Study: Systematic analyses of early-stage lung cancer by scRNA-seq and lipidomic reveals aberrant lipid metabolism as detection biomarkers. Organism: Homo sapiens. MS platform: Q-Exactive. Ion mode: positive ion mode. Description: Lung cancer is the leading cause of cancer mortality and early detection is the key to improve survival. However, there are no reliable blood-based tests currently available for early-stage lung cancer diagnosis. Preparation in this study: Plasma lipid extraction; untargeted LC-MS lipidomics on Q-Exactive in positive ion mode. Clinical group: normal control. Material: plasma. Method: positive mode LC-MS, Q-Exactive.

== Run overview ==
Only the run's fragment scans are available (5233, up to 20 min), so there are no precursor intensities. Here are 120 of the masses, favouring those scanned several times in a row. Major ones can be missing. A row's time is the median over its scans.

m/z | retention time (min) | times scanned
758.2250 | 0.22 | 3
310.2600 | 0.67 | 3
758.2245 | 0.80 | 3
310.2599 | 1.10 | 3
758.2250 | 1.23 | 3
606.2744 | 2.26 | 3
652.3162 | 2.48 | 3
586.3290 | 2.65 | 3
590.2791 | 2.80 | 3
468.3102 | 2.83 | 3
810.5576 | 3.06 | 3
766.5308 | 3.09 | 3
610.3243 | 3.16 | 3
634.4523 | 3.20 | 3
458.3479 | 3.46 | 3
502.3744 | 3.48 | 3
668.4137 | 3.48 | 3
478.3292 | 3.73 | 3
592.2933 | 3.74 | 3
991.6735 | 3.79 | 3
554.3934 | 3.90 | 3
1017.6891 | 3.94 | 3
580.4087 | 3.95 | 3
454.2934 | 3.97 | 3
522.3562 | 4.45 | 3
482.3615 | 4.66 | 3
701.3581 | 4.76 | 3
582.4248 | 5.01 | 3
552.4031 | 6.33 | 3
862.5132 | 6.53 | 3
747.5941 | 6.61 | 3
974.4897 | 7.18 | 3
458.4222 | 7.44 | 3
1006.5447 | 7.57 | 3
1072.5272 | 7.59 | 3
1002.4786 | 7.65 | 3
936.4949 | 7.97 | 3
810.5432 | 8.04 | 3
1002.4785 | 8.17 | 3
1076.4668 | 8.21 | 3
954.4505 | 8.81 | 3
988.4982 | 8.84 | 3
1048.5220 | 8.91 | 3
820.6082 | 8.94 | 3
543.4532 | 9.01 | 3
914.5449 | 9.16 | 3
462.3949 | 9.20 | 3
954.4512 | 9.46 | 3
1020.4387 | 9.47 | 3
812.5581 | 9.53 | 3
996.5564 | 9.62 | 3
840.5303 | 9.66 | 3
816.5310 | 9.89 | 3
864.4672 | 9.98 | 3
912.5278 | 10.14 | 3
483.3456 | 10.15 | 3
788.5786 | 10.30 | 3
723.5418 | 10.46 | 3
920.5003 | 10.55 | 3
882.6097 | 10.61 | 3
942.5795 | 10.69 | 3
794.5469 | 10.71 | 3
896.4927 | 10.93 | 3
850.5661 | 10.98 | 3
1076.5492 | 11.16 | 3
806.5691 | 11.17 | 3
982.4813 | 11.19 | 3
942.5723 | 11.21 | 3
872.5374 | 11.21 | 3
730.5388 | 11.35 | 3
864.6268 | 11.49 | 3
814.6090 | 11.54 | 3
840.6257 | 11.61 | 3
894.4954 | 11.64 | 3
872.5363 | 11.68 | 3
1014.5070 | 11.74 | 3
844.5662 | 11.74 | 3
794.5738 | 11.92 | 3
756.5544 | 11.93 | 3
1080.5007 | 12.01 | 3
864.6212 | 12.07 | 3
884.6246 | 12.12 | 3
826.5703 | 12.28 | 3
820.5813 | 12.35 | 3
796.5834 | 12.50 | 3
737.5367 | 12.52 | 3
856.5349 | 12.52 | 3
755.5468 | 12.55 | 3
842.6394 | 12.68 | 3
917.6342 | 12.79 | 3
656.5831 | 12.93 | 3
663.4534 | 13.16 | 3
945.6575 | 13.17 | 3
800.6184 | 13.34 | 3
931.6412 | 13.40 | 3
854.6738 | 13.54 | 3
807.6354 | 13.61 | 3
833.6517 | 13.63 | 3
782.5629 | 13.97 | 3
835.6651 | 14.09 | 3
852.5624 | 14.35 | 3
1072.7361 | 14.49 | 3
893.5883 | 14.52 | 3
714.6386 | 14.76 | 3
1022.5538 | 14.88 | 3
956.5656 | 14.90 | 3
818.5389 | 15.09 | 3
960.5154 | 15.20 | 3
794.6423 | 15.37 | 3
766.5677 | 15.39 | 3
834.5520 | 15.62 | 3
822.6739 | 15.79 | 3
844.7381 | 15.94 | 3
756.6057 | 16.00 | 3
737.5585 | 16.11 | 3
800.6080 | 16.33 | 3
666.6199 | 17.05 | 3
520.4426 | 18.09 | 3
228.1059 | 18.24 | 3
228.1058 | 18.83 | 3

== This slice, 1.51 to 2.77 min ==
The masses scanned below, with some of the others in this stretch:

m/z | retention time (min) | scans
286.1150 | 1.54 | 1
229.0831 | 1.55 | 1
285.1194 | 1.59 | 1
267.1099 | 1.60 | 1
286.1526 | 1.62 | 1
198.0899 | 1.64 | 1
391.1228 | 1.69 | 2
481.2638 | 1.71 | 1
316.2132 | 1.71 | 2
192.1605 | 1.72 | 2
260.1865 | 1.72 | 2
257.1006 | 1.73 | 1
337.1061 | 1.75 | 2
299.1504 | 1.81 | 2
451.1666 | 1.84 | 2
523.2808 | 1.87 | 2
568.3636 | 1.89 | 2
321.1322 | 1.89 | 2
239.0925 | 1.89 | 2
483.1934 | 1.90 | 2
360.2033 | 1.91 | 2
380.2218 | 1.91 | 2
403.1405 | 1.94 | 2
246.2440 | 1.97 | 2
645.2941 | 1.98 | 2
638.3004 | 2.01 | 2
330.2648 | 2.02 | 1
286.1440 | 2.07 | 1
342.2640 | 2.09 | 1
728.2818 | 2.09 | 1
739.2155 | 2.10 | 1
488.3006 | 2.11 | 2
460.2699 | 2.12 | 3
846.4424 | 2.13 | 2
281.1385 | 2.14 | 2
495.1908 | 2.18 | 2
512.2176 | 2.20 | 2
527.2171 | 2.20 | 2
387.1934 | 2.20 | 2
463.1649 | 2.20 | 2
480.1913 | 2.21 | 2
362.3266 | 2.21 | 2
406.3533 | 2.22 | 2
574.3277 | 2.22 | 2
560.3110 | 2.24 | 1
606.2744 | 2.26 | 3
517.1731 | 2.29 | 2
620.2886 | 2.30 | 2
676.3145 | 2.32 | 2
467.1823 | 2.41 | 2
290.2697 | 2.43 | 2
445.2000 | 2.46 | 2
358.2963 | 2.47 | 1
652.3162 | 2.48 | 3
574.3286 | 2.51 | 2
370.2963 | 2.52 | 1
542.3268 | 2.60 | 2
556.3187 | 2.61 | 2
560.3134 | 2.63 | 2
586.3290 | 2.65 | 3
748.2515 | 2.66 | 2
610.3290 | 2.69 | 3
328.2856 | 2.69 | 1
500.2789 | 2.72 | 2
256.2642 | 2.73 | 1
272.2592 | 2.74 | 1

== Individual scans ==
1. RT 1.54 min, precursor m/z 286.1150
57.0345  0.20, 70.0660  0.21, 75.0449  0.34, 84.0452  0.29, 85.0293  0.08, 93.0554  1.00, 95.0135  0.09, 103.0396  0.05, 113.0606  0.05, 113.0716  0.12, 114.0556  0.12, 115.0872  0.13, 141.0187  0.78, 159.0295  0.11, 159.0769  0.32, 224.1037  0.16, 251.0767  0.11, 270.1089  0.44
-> The ion is C9H20NO9+. This scan alone may not settle the call.
Peaks: 57.0345 C3H5O+ | 75.0449 C3H7O2+ | 85.0293 C4H5O2+ | 93.0554 C3H9O3+ | 95.0135 C5H3O2+ | 103.0396 C4H7O3+ | 113.0606 C6H9O2+ | 141.0187 C6H5O4+ | 159.0295 C6H7O5+ | 251.0767 C9H15O8+ (loss of H2O + NH3)

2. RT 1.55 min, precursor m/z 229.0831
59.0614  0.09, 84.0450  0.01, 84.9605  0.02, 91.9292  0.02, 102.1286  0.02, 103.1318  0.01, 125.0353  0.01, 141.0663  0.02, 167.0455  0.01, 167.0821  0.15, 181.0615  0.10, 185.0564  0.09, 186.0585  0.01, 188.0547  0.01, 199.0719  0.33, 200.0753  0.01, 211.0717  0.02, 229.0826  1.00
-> Tentative formulas, best first: C9H13N2O5+ 0.84. The first would be C9H12N2O5 as [M+H]+. Under C9H13N2O5+: fragment formulas: 211.0717 C9H11N2O4+, 199.0719 C8H11N2O4+, 185.0564 C7H9N2O4+, 181.0615 C8H9N2O3+, 167.0821 C8H11N2O2+, 167.0455 C7H7N2O3+, 141.0663 C6H9N2O2+, 125.0353 C5H5N2O2+, 84.0450 C4H6NO+, 59.0614 C2H7N2+.

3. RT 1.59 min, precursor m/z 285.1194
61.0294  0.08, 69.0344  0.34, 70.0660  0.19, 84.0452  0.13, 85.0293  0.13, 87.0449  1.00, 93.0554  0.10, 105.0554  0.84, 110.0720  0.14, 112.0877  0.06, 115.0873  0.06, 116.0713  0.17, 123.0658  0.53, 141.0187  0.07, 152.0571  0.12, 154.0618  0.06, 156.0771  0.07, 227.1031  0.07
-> Precursor loses C6H10O5 to 123.0658, C6H12O6 to 105.0554. Low-mass fragments fit 116.0713 C5H10NO2+, 115.0873 C5H11N2O+, 105.0554 C4H9O3+, 93.0554 C3H9O3+, 87.0449 C4H7O2+, 85.0293 C4H5O2+, 84.0452 C4H6NO+, 70.0660 C4H8N+, 61.0294 C2H5O2+. Tentative formulas, best first: C11H17N4O5+ 0.18.

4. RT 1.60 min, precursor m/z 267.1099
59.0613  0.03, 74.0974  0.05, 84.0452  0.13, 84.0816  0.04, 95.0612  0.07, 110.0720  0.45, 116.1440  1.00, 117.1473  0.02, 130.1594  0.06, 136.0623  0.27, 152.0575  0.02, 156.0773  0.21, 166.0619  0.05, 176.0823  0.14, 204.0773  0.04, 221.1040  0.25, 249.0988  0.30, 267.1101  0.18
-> Best ion formula, uncertain: C11H15N4O4+.
Peaks: 84.0452 C4H6NO+ | 84.0816 C5H10N+ | 95.0612 C5H7N2+ | 110.0720 C5H8N3+ | 136.0623 C4H10NO4+ | 156.0773 C6H10N3O2+ | 166.0619 C7H8N3O2+ | 176.0823 C9H10N3O+ (loss of C2H5NO3) | 221.1040 C10H13N4O2+ (loss of CH2O2) | 249.0988 C11H13N4O3+ (loss of H2O) | 267.1101 C11H15N4O4+ precursor
Candidates for C11H14N4O4 [M+H]+, with the chance of each: O=C1CCC(C(=O)NC(Cc2cnc[nH]2)C(=O)O)N1 (7%) | O=C1CCC(C(=O)NC(CC2C=NC=N2)C(=O)O)N1 (4%) | something else (89%)

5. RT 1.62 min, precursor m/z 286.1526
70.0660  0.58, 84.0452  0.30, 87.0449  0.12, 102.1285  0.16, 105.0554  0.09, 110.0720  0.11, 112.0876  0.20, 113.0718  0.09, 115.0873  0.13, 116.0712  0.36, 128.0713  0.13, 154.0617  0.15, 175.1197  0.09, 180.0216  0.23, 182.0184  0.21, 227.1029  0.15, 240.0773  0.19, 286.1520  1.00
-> Ion C11H20N5O4+, likely [M+H]+ of C11H19N5O4; structure open.
Peaks: 70.0660 C4H8N+ | 84.0452 C4H6NO+ | 87.0449 C4H7O2+ | 102.1285 C6H16N+ | 105.0554 C4H9O3+ | 110.0720 C5H8N3+ | 112.0876 C5H10N3+ | 113.0718 C5H9N2O+ | 115.0873 C5H11N2O+ | 116.0712 C5H10NO2+ | 128.0713 C6H10NO2+ | 154.0617 C6H8N3O2+ | 175.1197 C6H15N4O2+ | 286.1520 C11H20N5O4+ precursor
Candidates for C11H19N5O4 [M+H]+, with the chance of each: NC(N)=NCCCC(NC(=O)C1CCC(=O)N1)C(=O)O (15%) | something else (85%)

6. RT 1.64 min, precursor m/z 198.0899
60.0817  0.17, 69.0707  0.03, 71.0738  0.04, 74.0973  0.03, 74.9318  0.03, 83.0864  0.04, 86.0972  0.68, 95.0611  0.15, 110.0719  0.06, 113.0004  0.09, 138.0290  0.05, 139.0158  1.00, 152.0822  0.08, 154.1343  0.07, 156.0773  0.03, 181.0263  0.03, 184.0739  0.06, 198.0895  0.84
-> The ion is C6H17NO4P+.
Peaks: 60.0817 C3H10N+ | 86.0972 C5H12N+ | 113.0004 CH6O4P+ (loss of C5H11N) | 139.0158 C3H8O4P+ (loss of C3H9N) | 198.0895 C6H17NO4P+ precursor

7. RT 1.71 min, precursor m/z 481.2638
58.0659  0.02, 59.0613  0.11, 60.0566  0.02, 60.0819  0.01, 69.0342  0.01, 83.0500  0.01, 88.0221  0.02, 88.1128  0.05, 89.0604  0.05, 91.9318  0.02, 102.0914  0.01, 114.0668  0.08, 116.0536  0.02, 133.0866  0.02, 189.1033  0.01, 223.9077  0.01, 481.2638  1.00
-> Best ion formula, uncertain: C20H42NaO11+. Another ion of the same compound would help confirm this.

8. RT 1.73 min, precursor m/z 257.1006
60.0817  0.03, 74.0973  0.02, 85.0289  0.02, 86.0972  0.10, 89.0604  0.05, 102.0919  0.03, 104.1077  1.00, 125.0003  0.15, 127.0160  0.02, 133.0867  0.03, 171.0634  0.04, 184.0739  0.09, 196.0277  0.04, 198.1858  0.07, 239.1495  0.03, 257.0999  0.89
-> Low-mass fragments fit 104.1077 C5H14NO+, 86.0972 C5H12N+.

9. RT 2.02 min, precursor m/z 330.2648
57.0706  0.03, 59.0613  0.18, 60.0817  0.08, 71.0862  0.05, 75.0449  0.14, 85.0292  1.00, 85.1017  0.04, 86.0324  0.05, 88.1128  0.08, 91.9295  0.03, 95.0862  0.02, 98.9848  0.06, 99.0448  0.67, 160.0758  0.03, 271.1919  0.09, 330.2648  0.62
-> acylcarnitine; CAR 11:0; C18H35NO4; [M+H]+.
Peaks: 60.0817 C3H10N+ | 71.0862 C5H11+ | 75.0449 C3H7O2+ | 85.0292 C4H5O2+ | 85.1017 C6H13+ | 88.1128 C5H14N+ | 99.0448 C5H7O2+ | 271.1919 C15H27O4+ (loss of C3H9N) | 330.2648 C18H36NO4+ precursor

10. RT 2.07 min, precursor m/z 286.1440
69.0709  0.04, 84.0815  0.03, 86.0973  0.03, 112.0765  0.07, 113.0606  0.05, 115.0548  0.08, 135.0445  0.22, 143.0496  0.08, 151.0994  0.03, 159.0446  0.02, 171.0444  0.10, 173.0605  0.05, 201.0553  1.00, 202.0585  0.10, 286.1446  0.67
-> Piperine, C17H19NO3, [M+H]+, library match (level 2). SMILES O=C(C=CC=Cc1ccc2c(c1)OCO2)N1CCCCC1.
Peaks: 69.0709 C5H9+ | 84.0815 C5H10N+ tetrahydropyridinium (piperidine type) | 86.0973 C5H12N+ from *N1CCCCC1 | 112.0765 C6H10NO+ from *C(=O)N1CCCCC1 | 115.0548 C9H7+ | 135.0445 C8H7O2+ | 143.0496 C10H7O+ | 159.0446 C10H7O2+ | 171.0444 C11H7O2+ | 173.0605 C11H9O2+ from *C=CC=Cc1ccc2c(c1)OCO2 | 201.0553 C12H9O3+ from *C(=O)C=CC=Cc1ccc2c(c1)OCO2 | 286.1446 C17H20NO3+ precursor

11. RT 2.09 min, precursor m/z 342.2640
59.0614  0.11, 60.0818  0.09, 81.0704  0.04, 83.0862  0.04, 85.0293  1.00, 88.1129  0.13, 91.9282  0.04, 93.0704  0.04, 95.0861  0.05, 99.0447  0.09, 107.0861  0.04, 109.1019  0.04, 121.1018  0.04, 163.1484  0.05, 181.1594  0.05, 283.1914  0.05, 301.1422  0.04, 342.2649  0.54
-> Fragments are those of a acylcarnitine. Mass fits CAR 12:1, C19H35NO4, as [M+H]+.
Peaks: 60.0818 C3H10N+ | 81.0704 C6H9+ | 83.0862 C6H11+ | 85.0293 C4H5O2+ | 88.1129 C5H14N+ | 93.0704 C7H9+ | 95.0861 C7H11+ | 99.0447 C5H7O2+ | 121.1018 C9H13+ | 163.1484 C12H19+ | 181.1594 C12H21O+ | 283.1914 C16H27O4+ (loss of C3H9N) | 342.2649 C19H36NO4+ precursor

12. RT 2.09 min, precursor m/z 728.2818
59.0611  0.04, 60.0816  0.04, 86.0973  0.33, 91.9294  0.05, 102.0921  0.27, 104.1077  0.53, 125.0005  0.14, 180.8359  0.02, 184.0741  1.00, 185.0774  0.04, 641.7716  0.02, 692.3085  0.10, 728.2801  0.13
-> Low-mass fragments fit 104.1077 C5H14NO+, 86.0973 C5H12N+.

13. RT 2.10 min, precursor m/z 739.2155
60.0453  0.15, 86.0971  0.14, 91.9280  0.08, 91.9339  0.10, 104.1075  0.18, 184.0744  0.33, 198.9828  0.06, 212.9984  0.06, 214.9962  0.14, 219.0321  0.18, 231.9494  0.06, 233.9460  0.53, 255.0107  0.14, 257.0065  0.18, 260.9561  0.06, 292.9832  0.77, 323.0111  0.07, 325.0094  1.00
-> Low-mass fragments fit 104.1075 C5H14NO+, 86.0971 C5H12N+, 60.0453 C2H6NO+.

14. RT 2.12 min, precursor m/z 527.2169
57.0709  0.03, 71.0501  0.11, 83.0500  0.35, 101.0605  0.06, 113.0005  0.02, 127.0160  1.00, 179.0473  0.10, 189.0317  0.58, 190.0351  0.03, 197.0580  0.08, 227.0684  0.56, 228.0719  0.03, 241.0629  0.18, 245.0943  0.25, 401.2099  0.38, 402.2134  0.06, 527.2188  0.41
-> Ion C22H41O10P2+, likely [M+H]+ of C22H40O10P2; structure open.
Peaks: 71.0501 C4H7O+ | 83.0500 C5H7O+ | 101.0605 C5H9O2+ | 127.0160 C2H8O4P+ | 179.0473 C6H12O4P+ | 189.0317 C7H10O4P+ | 197.0580 C6H14O5P+ | 227.0684 C7H16O6P+ | 241.0629 C11H14O4P+ | 245.0943 C11H18O4P+ | 401.2099 C20H34O6P+ | 527.2188 C22H41O10P2+ precursor
Candidates for C22H40O10P2 [M+H]+, with the chance of each: COP(=O)(OC)OCC(CO)(CO)COP(=O)(OC)Oc1ccc(C(C)(C)C)cc1C(C)(C)C (in silico) (13%) | COP(=O)(OC)OCC(CO)(CO)COP(=O)(OC)Oc1c(C(C)(C)C)cccc1C(C)(C)C (in silico) (4%) | something else (83%)

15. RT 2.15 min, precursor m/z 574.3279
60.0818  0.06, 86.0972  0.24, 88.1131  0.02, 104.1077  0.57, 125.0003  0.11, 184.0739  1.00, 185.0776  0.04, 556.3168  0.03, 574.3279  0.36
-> The ion is C26H54ClNO8P+. Likely class: Glycerophospholipids.
Peaks: 60.0818 C3H10N+ | 86.0972 C5H12N+ | 104.1077 C5H14NO+ | 574.3279 C26H54ClNO8P+ precursor
Candidates for C26H54ClNO8P [M]+, with the chance of each: CCCCCCCCC(O)C(Cl)CCCCCCCC(=O)OC(CO)CO[P+]([O-])(O)OCC[N+](C)(C)C (14%) | something else (86%)

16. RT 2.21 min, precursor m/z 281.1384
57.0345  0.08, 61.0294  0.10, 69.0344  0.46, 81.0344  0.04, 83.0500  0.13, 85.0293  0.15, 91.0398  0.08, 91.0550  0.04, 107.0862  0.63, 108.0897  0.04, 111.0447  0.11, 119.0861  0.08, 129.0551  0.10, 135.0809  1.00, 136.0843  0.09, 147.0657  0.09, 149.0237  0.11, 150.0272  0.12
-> The ion is C15H21O5+.
Peaks: 57.0345 C3H5O+ | 61.0294 C2H5O2+ | 69.0344 C4H5O+ | 81.0344 C5H5O+ | 83.0500 C5H7O+ | 85.0293 C4H5O2+ | 91.0398 C3H7O3+ | 107.0862 C8H11+ | 111.0447 C6H7O2+ | 119.0861 C9H11+ | 129.0551 C6H9O3+ | 135.0809 C9H11O+ | 147.0657 C6H11O4+ | 149.0237 C8H5O3+
Candidates for C15H22O6 [M+H-H2O]+, with the chance of each: Cc1ccc(C2OC(CO)C(O)C(C(O)CO)O2)cc1C (27%) | Cc1ccc(C2OCC(O)C(C(O)C(O)CO)O2)cc1C (9%) | Cc1ccc(C2OCC(O)C(C(O)C(O)CO)O2)c(C)c1 (7%) | something else (57%)

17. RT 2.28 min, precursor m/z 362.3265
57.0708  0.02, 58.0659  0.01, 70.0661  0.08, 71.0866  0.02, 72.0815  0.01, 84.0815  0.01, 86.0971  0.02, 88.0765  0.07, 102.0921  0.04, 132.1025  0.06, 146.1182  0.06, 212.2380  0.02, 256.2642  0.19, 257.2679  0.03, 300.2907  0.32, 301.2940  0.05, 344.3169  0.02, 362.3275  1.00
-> The ion is C20H44NO4+.
Peaks: 57.0708 C4H9+ | 70.0661 C4H8N+ | 71.0866 C5H11+ | 84.0815 C5H10N+ | 86.0971 C5H12N+ | 88.0765 C4H10NO+ | 102.0921 C5H12NO+ | 132.1025 C6H14NO2+ | 146.1182 C7H16NO2+ | 212.2380 C14H30N+ | 256.2642 C16H34NO+ | 300.2907 C18H38NO2+ (loss of C2H6O2) | 344.3169 C20H42NO3+ (loss of H2O) | 362.3275 C20H44NO4+ precursor

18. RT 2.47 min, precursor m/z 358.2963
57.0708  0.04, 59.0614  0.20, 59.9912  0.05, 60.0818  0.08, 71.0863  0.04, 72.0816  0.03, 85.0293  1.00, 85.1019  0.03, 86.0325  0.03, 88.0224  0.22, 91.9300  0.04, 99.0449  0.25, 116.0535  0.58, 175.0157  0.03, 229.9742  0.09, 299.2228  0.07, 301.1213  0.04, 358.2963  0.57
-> Lipid: CAR 13:0 (C20H39NO4, [M+H]+).
Peaks: 60.0818 C3H10N+ | 71.0863 C5H11+ | 85.0293 C4H5O2+ | 99.0449 C5H7O2+ | 299.2228 C17H31O4+ (loss of C3H9N) | 358.2963 C20H40NO4+ precursor

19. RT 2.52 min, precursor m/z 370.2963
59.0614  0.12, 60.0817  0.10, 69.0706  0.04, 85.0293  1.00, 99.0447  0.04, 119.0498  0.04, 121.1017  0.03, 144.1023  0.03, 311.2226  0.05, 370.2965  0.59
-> acylcarnitine; CAR 14:1; C21H39NO4; [M+H]+.
Peaks: 60.0817 C3H10N+ | 85.0293 C4H5O2+ | 311.2226 C18H31O4+ (loss of C3H9N) | 370.2965 C21H40NO4+ precursor

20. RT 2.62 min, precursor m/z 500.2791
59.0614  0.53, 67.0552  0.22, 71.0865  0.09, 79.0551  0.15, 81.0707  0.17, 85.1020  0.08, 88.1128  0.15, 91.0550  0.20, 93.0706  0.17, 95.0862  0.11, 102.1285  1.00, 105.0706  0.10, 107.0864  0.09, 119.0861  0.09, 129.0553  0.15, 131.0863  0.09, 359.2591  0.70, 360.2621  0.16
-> Fragments are those of a lysophosphatidylethanolamine. Mass fits LPE 20:5, C25H42NO7P, as [M+H]+. The chain is known only by its carbons and double bonds.
Peaks: 67.0552 C5H7+ | 71.0865 C5H11+ | 79.0551 C6H7+ | 81.0707 C6H9+ | 85.1020 C6H13+ | 88.1128 C5H14N+ | 91.0550 C7H7+ | 93.0706 C7H9+ | 95.0862 C7H11+ | 102.1285 C6H16N+ | 105.0706 C8H9+ | 107.0864 C8H11+ | 119.0861 C9H11+ | 129.0553 C6H9O3+ | 131.0863 C10H11+ | 359.2591 C23H35O3+

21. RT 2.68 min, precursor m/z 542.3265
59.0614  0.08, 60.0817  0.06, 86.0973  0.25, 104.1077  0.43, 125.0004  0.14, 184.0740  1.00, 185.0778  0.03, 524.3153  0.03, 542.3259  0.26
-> lysophosphatidylcholine; LPC 20:5; C28H48NO7P; [M+H]+.
Peaks: 60.0817 C3H10N+ | 86.0973 C5H12N+ | 104.1077 C5H14NO+ | 125.0004 C2H6O4P+ | 542.3259 C28H49NO7P+ precursor

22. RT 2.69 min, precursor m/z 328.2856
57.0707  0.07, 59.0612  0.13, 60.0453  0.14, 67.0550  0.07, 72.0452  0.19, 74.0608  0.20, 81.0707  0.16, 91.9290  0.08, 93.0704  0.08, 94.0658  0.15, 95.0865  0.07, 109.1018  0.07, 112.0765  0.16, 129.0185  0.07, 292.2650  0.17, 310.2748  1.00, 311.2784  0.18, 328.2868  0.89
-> Ion C19H38NO3+, likely [M+H]+ of C19H37NO3; structure open.
Peaks: 57.0707 C4H9+ | 60.0453 C2H6NO+ | 67.0550 C5H7+ | 72.0452 C3H6NO+ | 74.0608 C3H8NO+ | 81.0707 C6H9+ | 93.0704 C7H9+ | 94.0658 C6H8N+ | 95.0865 C7H11+ | 109.1018 C8H13+ | 112.0765 C6H10NO+ | 292.2650 C19H34NO+ (loss of 2 H2O) | 310.2748 C19H36NO2+ (loss of H2O) | 328.2868 C19H38NO3+ precursor

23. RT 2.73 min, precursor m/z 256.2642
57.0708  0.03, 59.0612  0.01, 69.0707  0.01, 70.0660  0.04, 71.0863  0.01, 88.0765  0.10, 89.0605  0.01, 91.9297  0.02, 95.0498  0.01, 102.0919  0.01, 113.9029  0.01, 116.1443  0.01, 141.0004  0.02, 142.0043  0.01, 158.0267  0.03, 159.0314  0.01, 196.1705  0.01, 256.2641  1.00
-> Ion C16H34NO+, likely [M+H]+ of C16H33NO; structure open.
Peaks: 57.0708 C4H9+ | 69.0707 C5H9+ | 70.0660 C4H8N+ | 71.0863 C5H11+ | 88.0765 C4H10NO+ | 102.0919 C5H12NO+ | 116.1443 C7H18N+ | 256.2641 C16H34NO+ precursor
Candidates for C16H33NO [M+H]+, with the chance of each: 4-Dodecylmorpholine, CCCCCCCCCCCCN1CCOCC1 (26%) | something else (74%)

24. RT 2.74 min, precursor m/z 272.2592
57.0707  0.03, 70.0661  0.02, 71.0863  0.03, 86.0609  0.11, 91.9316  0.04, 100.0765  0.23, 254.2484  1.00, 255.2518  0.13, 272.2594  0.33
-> Ion C16H34NO2+, likely [M+H]+ of C16H33NO2; structure open.
Peaks: 86.0609 C4H8NO+ | 100.0765 C5H10NO+ | 254.2484 C16H32NO+ (loss of H2O) | 272.2594 C16H34NO2+ precursor
Candidates for C16H33NO2 [M+H]+, with the chance of each: CCCCCCCCCCCCN1CCOC(O)C1 (in silico) (11%) | something else (89%)

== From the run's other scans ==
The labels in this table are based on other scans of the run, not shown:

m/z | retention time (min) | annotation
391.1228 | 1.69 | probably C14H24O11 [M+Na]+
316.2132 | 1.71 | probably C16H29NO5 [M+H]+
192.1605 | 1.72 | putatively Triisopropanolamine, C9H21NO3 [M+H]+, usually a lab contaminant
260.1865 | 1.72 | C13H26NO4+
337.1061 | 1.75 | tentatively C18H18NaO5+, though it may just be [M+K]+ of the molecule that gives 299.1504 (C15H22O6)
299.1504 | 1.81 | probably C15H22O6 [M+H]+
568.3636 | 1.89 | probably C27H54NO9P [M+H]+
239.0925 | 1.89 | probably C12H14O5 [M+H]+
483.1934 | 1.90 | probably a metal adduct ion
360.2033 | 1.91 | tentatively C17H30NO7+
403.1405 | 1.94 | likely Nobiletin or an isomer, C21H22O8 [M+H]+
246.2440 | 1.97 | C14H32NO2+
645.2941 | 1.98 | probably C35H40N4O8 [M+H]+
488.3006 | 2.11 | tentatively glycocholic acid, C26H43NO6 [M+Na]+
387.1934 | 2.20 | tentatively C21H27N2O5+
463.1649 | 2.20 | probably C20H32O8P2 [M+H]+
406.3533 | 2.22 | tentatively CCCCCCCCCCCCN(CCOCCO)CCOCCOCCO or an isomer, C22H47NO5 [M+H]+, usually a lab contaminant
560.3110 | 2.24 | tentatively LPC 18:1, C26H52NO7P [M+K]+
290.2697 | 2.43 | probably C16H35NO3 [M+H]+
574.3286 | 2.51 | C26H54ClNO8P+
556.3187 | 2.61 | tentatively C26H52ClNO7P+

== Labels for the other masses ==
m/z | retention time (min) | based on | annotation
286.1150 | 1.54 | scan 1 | probably C9H20NO9+
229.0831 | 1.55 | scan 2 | unlabelled
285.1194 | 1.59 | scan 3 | unlabelled
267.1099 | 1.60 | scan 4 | tentatively C11H15N4O4+
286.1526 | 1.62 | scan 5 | probably C11H19N5O4 [M+H]+
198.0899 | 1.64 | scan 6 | C6H17NO4P+
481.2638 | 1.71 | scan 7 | tentatively C20H42NaO11+
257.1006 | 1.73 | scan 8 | unlabelled
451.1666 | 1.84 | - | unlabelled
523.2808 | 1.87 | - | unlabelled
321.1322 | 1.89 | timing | probably [M+Na]+ of the molecule that gives 299.1504 (C15H22O6)
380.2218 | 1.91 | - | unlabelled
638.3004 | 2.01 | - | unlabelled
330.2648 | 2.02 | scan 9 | CAR 11:0, C18H35NO4 [M+H]+
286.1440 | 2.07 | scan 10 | putatively Piperine, C17H19NO3 [M+H]+
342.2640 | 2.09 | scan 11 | CAR 12:1, C19H35NO4 [M+H]+
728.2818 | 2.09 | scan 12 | unlabelled
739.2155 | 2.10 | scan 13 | unlabelled
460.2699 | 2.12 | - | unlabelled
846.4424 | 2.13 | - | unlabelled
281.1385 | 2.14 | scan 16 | C15H21O5+
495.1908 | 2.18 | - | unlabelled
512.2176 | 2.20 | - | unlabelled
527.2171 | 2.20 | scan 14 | probably C22H40O10P2 [M+H]+
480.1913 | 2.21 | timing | probably [M+NH4]+ of the molecule that gives 463.1649 (C20H32O8P2)
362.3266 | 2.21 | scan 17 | C20H44NO4+
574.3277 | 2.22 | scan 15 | C26H54ClNO8P+
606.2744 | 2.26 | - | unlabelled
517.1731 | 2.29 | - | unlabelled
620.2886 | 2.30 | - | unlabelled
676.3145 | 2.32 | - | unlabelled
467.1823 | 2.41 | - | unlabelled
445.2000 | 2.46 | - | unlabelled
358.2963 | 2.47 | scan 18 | CAR 13:0, C20H39NO4 [M+H]+
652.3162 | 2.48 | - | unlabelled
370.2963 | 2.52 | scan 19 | CAR 14:1, C21H39NO4 [M+H]+
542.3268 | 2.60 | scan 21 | LPC 20:5, C28H48NO7P [M+H]+
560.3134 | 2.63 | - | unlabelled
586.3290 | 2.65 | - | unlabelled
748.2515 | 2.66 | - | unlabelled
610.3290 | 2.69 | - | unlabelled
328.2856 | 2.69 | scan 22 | probably C19H37NO3 [M+H]+
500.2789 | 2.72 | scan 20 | LPE 20:5, C25H42NO7P [M+H]+
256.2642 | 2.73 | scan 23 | probably C16H33NO [M+H]+
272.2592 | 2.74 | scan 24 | probably C16H33NO2 [M+H]+

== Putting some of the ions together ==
- At 1.81 min, 2 masses probably come from one molecule, C15H22O6: 299.1504 [M+H]+ and 321.1322 [M+Na]+.
- At 2.20 min, 2 masses probably come from one molecule, C20H32O8P2: 463.1649 [M+H]+ and 480.1913 [M+NH4]+.